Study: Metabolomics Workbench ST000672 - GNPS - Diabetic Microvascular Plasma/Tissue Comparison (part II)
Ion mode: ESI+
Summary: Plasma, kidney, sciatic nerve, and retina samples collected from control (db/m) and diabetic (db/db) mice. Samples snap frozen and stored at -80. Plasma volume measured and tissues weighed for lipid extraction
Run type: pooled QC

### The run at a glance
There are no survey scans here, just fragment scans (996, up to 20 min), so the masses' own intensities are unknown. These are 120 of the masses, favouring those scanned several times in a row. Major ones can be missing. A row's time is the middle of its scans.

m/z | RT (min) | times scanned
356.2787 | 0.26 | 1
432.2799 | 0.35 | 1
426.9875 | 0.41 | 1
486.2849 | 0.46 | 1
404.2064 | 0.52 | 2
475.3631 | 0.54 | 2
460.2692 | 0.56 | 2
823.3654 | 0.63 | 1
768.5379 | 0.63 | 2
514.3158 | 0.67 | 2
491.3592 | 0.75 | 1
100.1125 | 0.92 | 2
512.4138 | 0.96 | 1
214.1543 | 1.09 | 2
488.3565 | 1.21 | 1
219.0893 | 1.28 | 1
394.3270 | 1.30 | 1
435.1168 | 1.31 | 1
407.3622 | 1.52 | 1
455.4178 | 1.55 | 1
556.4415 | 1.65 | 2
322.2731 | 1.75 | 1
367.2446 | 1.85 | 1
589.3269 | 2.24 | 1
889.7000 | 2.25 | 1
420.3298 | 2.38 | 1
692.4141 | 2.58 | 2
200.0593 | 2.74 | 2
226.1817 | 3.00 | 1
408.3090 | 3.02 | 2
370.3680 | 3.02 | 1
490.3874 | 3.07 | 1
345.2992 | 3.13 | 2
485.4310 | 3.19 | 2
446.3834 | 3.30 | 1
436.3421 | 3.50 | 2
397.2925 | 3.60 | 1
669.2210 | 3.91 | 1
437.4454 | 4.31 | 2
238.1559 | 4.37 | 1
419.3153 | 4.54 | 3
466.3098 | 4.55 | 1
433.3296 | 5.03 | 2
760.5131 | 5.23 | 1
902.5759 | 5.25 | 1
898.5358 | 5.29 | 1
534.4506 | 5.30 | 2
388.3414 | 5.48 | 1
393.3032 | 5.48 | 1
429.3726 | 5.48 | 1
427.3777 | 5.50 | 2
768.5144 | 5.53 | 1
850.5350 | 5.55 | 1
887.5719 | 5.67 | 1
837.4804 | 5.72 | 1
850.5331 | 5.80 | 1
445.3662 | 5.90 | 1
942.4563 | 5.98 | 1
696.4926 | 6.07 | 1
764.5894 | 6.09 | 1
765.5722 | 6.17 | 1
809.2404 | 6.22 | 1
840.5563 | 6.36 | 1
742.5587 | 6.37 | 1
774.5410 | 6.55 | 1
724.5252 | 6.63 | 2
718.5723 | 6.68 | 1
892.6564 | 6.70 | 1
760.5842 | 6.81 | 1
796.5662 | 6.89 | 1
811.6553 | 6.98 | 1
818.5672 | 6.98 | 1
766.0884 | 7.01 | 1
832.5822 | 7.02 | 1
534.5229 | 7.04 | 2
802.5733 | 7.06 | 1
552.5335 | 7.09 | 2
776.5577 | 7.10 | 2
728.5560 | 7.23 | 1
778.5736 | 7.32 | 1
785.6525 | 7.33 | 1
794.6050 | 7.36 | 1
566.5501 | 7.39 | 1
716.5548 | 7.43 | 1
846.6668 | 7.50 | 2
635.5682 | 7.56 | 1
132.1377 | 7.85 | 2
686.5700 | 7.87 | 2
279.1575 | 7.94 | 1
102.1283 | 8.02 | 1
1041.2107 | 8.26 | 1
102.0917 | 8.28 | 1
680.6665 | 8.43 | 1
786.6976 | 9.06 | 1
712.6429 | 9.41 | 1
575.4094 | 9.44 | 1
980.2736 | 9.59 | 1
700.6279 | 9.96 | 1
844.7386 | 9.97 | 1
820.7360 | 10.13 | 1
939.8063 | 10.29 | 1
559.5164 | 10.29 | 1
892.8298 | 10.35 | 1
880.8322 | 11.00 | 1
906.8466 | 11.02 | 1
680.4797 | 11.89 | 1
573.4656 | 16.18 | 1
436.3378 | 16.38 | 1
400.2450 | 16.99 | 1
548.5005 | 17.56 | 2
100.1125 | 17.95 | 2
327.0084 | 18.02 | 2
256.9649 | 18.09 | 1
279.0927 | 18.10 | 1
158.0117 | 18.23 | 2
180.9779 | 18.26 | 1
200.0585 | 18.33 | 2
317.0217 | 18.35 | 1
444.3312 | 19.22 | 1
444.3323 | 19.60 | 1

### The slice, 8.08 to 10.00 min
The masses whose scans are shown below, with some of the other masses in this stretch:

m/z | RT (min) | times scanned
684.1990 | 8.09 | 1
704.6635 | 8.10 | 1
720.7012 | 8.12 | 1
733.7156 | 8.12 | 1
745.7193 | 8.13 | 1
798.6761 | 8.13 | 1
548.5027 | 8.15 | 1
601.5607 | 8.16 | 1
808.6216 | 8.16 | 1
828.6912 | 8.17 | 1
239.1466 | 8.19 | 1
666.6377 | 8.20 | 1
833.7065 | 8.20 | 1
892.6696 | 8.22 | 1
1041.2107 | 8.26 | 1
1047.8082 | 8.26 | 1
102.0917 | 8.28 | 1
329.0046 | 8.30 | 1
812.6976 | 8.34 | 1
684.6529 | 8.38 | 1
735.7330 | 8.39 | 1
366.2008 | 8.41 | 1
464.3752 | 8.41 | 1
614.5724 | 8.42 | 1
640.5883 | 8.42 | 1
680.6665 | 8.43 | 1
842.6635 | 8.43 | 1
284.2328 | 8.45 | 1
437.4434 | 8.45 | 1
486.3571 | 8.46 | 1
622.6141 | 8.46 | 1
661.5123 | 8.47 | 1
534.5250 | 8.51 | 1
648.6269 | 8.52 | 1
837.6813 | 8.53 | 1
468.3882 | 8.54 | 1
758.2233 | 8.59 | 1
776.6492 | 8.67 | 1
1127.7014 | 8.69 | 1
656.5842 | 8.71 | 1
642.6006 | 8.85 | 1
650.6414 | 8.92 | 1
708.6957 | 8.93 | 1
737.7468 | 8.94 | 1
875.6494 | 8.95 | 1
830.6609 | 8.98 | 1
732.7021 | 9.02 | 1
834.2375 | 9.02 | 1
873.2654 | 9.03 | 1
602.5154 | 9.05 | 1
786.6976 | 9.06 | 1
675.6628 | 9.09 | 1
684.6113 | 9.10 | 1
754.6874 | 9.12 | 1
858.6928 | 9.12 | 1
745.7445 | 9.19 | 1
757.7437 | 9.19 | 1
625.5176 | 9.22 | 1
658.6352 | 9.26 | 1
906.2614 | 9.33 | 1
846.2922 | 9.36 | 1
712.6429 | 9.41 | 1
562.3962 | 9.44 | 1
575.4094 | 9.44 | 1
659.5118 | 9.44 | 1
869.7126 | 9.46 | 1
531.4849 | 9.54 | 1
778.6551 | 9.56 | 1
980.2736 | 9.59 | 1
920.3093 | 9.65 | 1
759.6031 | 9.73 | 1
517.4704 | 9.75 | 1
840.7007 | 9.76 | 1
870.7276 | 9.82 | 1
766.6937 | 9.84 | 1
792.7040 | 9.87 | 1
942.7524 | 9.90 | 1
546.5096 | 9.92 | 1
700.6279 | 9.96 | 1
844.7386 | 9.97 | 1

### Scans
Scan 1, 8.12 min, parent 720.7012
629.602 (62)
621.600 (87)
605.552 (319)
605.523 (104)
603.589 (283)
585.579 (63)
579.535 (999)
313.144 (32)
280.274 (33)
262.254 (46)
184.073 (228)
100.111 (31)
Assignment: Ranked ion formulas (unconfirmed): C50H90NO+, score 0.62. Top candidate: [M+NH4]+ of C50H86O. If C50H90NO+: assigned product ions: 621.600 C44H77O+, 603.589 C44H75+, 262.254 C18H32N+.

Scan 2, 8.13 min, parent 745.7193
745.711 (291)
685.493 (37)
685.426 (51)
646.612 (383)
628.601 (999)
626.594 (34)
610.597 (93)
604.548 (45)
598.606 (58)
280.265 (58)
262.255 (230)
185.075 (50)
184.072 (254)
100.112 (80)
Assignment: By mass alone: 100.112 C6H14N+. Ranked ion formulas (unconfirmed): C48H93N2O3+, score 0.09.

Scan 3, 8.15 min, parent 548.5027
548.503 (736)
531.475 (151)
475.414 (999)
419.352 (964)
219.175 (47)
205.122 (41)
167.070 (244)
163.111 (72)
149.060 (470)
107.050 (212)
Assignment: The ion is C35H66NO3+. Estimated probability 1.00. Likely class: Fatty Acyls.
Peaks:
107.050 C7H7O+
149.060 C9H9O2+
163.111 C11H15O+
167.070 C9H11O3+
205.122 C13H17O2+
219.175 C15H23O+
419.352 C27H47O3+
475.414 C31H55O3+
531.475 C35H63O3+
548.503 C35H66NO3+ (precursor)

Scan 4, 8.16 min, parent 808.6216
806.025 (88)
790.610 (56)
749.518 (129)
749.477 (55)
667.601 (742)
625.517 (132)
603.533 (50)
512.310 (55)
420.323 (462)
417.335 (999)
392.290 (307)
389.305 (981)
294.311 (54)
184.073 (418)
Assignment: The ion is C47H87NO7P+. Estimated probability 0.99.
Peaks:
184.073 C5H15NO4P+
389.305 C25H41O3+
392.290 C20H43NO4P+
417.335 C27H45O3+
420.323 C22H47NO4P+
512.310 C27H47NO6P+
603.533 C39H71O4+
667.601 C45H79O3+
790.610 C47H85NO6P+

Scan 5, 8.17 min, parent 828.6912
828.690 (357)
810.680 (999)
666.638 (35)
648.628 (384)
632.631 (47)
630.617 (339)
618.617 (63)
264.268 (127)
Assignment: C48H94NO9+; most likely C48H93NO9 as [M+H]+. No structure assigned. Estimated probability 1.00. Likely class: Sphingolipids.
Peaks:
264.268 C18H34N+
618.617 C41H80NO2+
630.617 C42H80NO2+
632.631 C42H82NO2+
648.628 C42H82NO3+
810.680 C48H92NO8+
828.690 C48H94NO9+ (precursor)

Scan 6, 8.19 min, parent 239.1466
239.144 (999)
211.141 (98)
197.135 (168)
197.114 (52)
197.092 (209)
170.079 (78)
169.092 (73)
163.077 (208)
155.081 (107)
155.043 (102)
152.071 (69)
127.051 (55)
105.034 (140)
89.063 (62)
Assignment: No annotation.

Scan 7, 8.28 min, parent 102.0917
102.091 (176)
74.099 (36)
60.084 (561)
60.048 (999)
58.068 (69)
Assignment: Ion formula probably C5H12NO+.

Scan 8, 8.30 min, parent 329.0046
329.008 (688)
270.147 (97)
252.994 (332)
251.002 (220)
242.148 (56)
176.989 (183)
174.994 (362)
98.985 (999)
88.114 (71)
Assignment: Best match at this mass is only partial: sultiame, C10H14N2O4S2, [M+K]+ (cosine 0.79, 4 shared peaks).

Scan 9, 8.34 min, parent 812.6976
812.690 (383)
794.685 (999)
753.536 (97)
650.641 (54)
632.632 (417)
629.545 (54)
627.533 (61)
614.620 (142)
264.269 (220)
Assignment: C48H94NO8+; most likely C48H93NO8 as [M+H]+. No structure assigned. Estimated probability 1.00. Likely class: Sphingolipids.
Peaks:
264.269 C18H34N+
614.620 C42H80NO+
632.632 C42H82NO2+
650.641 C42H84NO3+
794.685 C48H92NO7+
812.690 C48H94NO8+ (precursor)

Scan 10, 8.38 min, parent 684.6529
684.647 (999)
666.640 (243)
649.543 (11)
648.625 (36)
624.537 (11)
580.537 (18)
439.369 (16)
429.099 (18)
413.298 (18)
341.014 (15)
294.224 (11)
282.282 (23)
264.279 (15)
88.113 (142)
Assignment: Tentatively the lipid Cer 42:0;O4 (C42H85NO5, [M+H]+). This scan alone may not settle the call. Estimated probability 0.52.
Peaks:
88.113 C5H14N+
648.625 C42H82NO3+
666.640 C42H84NO4+
684.647 C42H86NO5+ (precursor)

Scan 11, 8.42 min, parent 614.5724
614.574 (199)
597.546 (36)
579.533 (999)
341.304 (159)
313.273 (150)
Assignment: Ion formula probably C37H76NO5+.
Peaks:
313.273 C19H37O3+
341.304 C21H41O3+
579.533 C37H71O4+
614.574 C37H76NO5+ (precursor)

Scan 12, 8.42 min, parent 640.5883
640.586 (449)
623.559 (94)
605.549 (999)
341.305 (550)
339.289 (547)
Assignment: DG 18:0_18:1, C39H74O5, [M+NH4]+; diacylglycerol by its class-specific fragments. Double-bond positions are not determined.
Peaks:
339.289 C21H39O3+
341.305 C21H41O3+
605.549 C39H73O4+
623.559 C39H75O5+
640.586 C39H78NO5+ (precursor)

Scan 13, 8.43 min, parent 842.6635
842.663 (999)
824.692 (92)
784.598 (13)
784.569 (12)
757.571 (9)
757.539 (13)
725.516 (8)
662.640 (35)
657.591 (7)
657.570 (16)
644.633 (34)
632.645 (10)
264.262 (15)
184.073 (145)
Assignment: PC 40:2, C48H92NO8P, [M+H]+; phosphatidylcholine by its class-specific fragments. Sum composition; the individual chains are not resolved.
Peaks:
184.073 C5H15NO4P+
644.633 C43H82NO2+
657.591 C40H82O4P+
757.571 C43H82O8P+
842.663 C48H93NO8P+ (precursor)

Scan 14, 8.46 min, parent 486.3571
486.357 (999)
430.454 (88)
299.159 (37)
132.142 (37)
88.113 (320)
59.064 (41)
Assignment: By mass alone: 88.113 C5H14N+. Ranked ion formulas (unconfirmed): C30H48NO4+, score 0.11.

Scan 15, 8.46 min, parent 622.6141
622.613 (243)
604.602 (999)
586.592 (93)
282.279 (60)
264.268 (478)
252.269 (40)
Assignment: ceramide; Cer 18:1;O2/22:0; C40H79NO3; [M+H]+. Double-bond positions are not determined.
Peaks:
252.269 C17H34N+
264.268 C18H34N+
282.279 C18H36NO+
586.592 C40H76NO+
604.602 C40H78NO2+
622.613 C40H80NO3+ (precursor)

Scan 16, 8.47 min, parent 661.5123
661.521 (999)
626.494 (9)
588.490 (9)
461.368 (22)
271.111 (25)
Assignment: Ion formula probably C39H74KO5+. Another ion of the same compound would help confirm this.

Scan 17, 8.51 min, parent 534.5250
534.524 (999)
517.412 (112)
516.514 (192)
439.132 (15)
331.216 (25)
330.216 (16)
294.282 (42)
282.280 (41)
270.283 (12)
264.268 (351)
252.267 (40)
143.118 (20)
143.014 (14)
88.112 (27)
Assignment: ceramide; Cer 18:1;O2/17:0; C35H69NO3; [M+H-H2O]+. Double-bond positions are not determined.
Peaks:
88.112 C5H14N+
252.267 C17H34N+
264.268 C18H34N+
282.280 C18H36NO+
516.514 C35H66NO+
534.524 C35H68NO2+ (precursor)

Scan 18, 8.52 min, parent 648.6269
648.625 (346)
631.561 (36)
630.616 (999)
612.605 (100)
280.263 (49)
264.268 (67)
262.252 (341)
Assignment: C42H82NO3+; most likely C42H81NO3 as [M+H]+. No structure assigned. Estimated probability 0.99.
Peaks:
262.252 C18H32N+
264.268 C18H34N+
280.263 C18H34NO+
612.605 C42H78NO+
630.616 C42H80NO2+
648.625 C42H82NO3+ (precursor)

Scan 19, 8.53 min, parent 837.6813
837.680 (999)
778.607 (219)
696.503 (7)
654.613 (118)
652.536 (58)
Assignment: C47H95N2NaO6P+; most likely C47H95N2O6P as [M+Na]+. No structure assigned. Estimated probability 0.91.
Peaks:
778.607 C44H86NNaO6P+
837.680 C47H95N2NaO6P+ (precursor)

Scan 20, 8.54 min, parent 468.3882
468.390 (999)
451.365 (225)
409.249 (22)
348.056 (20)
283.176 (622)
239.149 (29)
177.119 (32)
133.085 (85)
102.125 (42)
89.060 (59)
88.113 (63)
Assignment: Tentatively Hexaethylene glycol monododecyl ether, CCCCCCCCCCCCOCCOCCOCCOCCOCCOCCO or a related isomer (C24H50O7, [M+NH4]+). Estimated probability 0.51. Likely class: Organooxygen compounds.
Structure candidates for C24H50O7 [M+NH4]+, most likely first:
0.27 Hexaethylene glycol monododecyl ether, CCCCCCCCCCCCOCCOCCOCCOCCOCCOCCO
0.04 CCCCCCCCCCC(C)OCCOCCOCCOCCOCCOCCO (in silico)
0.03 CCCCCCCC(CCCC)OCCOCCOCCOCCOCCOCCO
0.66 none of these
Peaks:
239.149 C10H23O6+
283.176 C12H27O7+
451.365 C24H51O7+
468.390 C24H54NO7+ (precursor)

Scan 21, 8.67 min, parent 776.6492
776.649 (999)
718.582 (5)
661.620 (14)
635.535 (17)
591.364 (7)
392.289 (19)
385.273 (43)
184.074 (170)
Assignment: ether phosphatidylcholine; PC O-36:0; C44H90NO7P; [M+H]+. Sum composition; the individual chains are not resolved.
Peaks:
184.074 C5H15NO4P+
392.289 C24H40O4+•
635.535 C36H76O6P+
776.649 C44H91NO7P+ (precursor)

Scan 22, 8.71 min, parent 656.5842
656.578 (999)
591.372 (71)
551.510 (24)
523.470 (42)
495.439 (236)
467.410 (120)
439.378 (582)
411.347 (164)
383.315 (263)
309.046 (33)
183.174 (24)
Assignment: Lipid: TG 36:0 (C39H74O6, [M+NH4]+). Sum composition; the individual chains are not resolved.
Peaks:
183.174 C12H23O+
383.315 C23H43O4+
411.347 C25H47O4+
439.378 C27H51O4+
467.410 C29H55O4+
495.439 C31H59O4+
523.470 C33H63O4+
656.578 C39H78NO6+ (precursor)

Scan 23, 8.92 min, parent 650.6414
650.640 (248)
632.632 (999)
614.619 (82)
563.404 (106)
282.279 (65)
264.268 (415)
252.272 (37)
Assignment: The fragments point to ceramide: Cer 18:1;O2/24:0, C42H83NO3, [M+H]+. Double-bond positions are not determined.
Peaks:
264.268 C18H34N+
282.279 C18H36NO+
632.632 C42H82NO2+
650.640 C42H84NO3+ (precursor)

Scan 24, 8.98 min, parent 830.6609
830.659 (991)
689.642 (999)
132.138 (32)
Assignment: Lipid: PE 42:1 (C47H92NO8P, [M+H]+). Only the total of carbons and double bonds is known.
Peaks:
689.642 C45H85O4+
830.659 C47H93NO8P+ (precursor)

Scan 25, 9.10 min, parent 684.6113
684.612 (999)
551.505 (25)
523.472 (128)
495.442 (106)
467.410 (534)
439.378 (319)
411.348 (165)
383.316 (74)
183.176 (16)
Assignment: [M+NH4]+ of TG 38:0, C41H78O6 (rule-based lipid annotation). Sum composition; the individual chains are not resolved.
Peaks:
383.316 C23H43O4+
411.348 C25H47O4+
439.378 C27H51O4+
467.410 C29H55O4+
495.442 C31H59O4+
523.472 C33H63O4+
551.505 C35H67O4+
684.612 C41H82NO6+ (precursor)

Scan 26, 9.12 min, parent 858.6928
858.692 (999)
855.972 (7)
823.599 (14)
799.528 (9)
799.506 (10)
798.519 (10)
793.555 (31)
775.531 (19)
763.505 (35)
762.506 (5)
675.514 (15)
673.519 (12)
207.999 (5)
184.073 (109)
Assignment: phosphatidylcholine; PC 41:1; C49H96NO8P; [M+H]+. Only the total of carbons and double bonds is known.
Peaks:
184.073 C5H15NO4P+
207.999 C5H7NO6P+
673.519 C38H74O7P+
858.692 C49H97NO8P+ (precursor)

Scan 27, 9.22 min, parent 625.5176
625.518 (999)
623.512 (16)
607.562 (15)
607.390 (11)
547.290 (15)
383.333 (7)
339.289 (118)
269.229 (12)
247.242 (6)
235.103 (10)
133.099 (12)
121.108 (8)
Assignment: Ion formula probably C41H69O4+. Estimated probability 0.81.
Peaks:
247.242 C18H31+
339.289 C21H39O3+
383.333 C27H43O+
625.518 C41H69O4+ (precursor)

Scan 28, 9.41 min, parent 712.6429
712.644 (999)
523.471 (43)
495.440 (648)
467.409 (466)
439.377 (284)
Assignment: triacylglycerol; TG 40:0; C43H82O6; [M+NH4]+. Only the total of carbons and double bonds is known.
Peaks:
439.377 C27H51O4+
467.409 C29H55O4+
495.440 C31H59O4+
523.471 C33H63O4+
712.644 C43H86NO6+ (precursor)

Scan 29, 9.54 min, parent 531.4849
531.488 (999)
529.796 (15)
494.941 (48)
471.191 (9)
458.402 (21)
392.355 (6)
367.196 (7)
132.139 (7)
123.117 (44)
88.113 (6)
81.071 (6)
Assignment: By mass alone: 132.139 C7H18NO+, 123.117 C9H15+, 88.113 C5H14N+.

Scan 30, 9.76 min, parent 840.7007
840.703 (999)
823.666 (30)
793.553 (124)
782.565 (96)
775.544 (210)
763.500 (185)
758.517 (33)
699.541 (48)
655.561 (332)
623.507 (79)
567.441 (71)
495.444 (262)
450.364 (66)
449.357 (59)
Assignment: Ion formula probably C53H94NO6+. This scan alone may not settle the call. Estimated probability 0.74.
Peaks:
567.441 C37H59O4+
623.507 C41H67O4+
655.561 C43H75O4+
699.541 C43H73NO6+•
840.703 C53H94NO6+ (precursor)

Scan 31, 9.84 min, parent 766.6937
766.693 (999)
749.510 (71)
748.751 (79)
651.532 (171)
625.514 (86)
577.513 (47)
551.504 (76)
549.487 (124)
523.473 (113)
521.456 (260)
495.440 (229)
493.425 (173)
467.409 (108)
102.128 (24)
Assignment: [M+NH4]+ of TG 44:1, C47H88O6 (rule-based lipid annotation).
Peaks:
102.128 C6H16N+
467.409 C29H55O4+
493.425 C31H57O4+
495.440 C31H59O4+
521.456 C33H61O4+
523.473 C33H63O4+
549.487 C35H65O4+
551.504 C35H67O4+
766.693 C47H92NO6+ (precursor)

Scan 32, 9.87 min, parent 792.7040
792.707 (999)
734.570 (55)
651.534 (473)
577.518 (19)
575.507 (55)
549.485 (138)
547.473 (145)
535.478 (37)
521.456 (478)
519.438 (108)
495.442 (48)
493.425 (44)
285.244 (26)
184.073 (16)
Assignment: [M+NH4]+ of TG 46:2, C49H90O6 (rule-based lipid annotation). Sum composition; the individual chains are not resolved.
Peaks:
285.244 C17H33O3+
493.425 C31H57O4+
495.442 C31H59O4+
519.438 C33H59O4+
521.456 C33H61O4+
547.473 C35H63O4+
549.485 C35H65O4+
575.507 C37H67O4+
577.518 C37H69O4+
792.707 C49H94NO6+ (precursor)

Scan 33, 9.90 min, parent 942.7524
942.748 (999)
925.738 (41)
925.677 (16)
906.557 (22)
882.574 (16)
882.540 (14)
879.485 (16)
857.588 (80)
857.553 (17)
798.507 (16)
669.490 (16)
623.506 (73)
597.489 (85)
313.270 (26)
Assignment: The ion is C61H100NO6+.

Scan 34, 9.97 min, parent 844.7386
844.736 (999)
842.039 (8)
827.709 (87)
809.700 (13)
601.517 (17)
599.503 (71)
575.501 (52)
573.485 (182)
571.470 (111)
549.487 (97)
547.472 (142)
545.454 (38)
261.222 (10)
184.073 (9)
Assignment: Level 3: TG 50:4 | C53H94O6 | [M+NH4]+. Sum composition; the individual chains are not resolved.
Peaks:
261.222 C18H29O+
545.454 C35H61O4+
547.472 C35H63O4+
549.487 C35H65O4+
571.470 C37H63O4+
573.485 C37H65O4+
575.501 C37H67O4+
599.503 C39H67O4+
601.517 C39H69O4+
809.700 C53H93O5+
827.709 C53H95O6+
844.736 C53H98NO6+ (precursor)

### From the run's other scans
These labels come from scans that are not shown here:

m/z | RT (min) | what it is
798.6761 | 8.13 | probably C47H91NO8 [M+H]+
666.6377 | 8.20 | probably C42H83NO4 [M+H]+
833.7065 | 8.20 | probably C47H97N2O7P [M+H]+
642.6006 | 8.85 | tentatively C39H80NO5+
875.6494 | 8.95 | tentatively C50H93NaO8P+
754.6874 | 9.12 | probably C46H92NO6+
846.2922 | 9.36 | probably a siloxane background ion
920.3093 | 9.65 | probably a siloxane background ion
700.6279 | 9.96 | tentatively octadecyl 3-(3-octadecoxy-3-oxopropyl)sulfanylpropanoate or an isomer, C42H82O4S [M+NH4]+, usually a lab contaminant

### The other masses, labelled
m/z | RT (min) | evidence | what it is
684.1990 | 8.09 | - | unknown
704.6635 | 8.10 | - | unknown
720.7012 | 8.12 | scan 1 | unknown
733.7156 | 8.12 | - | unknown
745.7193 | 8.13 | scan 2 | unknown
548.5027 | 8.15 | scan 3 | C35H66NO3+
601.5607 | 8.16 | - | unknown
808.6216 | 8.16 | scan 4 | C47H87NO7P+
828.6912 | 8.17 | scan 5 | probably C48H93NO9 [M+H]+
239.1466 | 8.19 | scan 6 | unknown
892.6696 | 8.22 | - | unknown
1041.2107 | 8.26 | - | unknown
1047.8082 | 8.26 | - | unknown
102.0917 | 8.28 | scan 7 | tentatively C5H12NO+
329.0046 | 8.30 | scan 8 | unknown
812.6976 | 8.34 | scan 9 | probably C48H93NO8 [M+H]+
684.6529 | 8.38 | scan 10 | tentatively Cer 42:0;O4, C42H85NO5 [M+H]+
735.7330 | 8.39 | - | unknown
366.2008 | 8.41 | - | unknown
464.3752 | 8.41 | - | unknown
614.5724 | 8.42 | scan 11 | tentatively C37H76NO5+
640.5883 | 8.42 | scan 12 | DG 18:0_18:1, C39H74O5 [M+NH4]+
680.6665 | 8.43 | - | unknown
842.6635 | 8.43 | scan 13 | PC 40:2, C48H92NO8P [M+H]+
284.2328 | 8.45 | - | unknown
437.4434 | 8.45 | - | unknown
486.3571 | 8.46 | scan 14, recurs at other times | unknown (perhaps background, or a peak's tail)
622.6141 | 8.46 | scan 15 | Cer 18:1;O2/22:0, C40H79NO3 [M+H]+
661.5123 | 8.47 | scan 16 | tentatively C39H74KO5+
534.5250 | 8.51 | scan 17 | Cer 18:1;O2/17:0, C35H69NO3 [M+H-H2O]+
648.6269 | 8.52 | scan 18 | probably C42H81NO3 [M+H]+
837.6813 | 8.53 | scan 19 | probably C47H95N2O6P [M+Na]+
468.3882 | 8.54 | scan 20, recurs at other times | tentatively Hexaethylene glycol monododecyl ether or an isomer, C24H50O7 [M+NH4]+, usually a lab contaminant (perhaps background, or a peak's tail)
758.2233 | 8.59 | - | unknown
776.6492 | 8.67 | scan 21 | PC O-36:0, C44H90NO7P [M+H]+
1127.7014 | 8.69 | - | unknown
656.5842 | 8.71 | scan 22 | TG 36:0, C39H74O6 [M+NH4]+
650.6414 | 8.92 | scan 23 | Cer 18:1;O2/24:0, C42H83NO3 [M+H]+
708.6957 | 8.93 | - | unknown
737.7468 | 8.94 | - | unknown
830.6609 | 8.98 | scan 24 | PE 42:1, C47H92NO8P [M+H]+
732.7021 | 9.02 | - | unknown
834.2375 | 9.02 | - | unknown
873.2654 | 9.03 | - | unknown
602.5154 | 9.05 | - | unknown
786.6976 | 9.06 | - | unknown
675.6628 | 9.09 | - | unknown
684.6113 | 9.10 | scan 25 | TG 38:0, C41H78O6 [M+NH4]+
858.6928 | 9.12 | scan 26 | PC 41:1, C49H96NO8P [M+H]+
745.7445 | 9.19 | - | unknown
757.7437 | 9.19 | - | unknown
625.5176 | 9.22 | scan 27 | tentatively C41H69O4+
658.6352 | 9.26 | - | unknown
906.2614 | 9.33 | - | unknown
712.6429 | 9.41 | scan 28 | TG 40:0, C43H82O6 [M+NH4]+
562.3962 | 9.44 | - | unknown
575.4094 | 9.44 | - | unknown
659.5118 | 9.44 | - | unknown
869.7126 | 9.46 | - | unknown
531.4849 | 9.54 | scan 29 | unknown
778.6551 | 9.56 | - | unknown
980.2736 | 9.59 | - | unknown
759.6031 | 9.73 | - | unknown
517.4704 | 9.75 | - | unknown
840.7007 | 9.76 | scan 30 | tentatively C53H94NO6+
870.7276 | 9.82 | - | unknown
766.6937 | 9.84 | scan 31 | TG 44:1, C47H88O6 [M+NH4]+
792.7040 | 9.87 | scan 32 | TG 46:2, C49H90O6 [M+NH4]+
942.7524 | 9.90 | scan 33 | probably C61H100NO6+
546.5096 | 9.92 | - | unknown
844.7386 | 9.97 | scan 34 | TG 50:4, C53H94O6 [M+NH4]+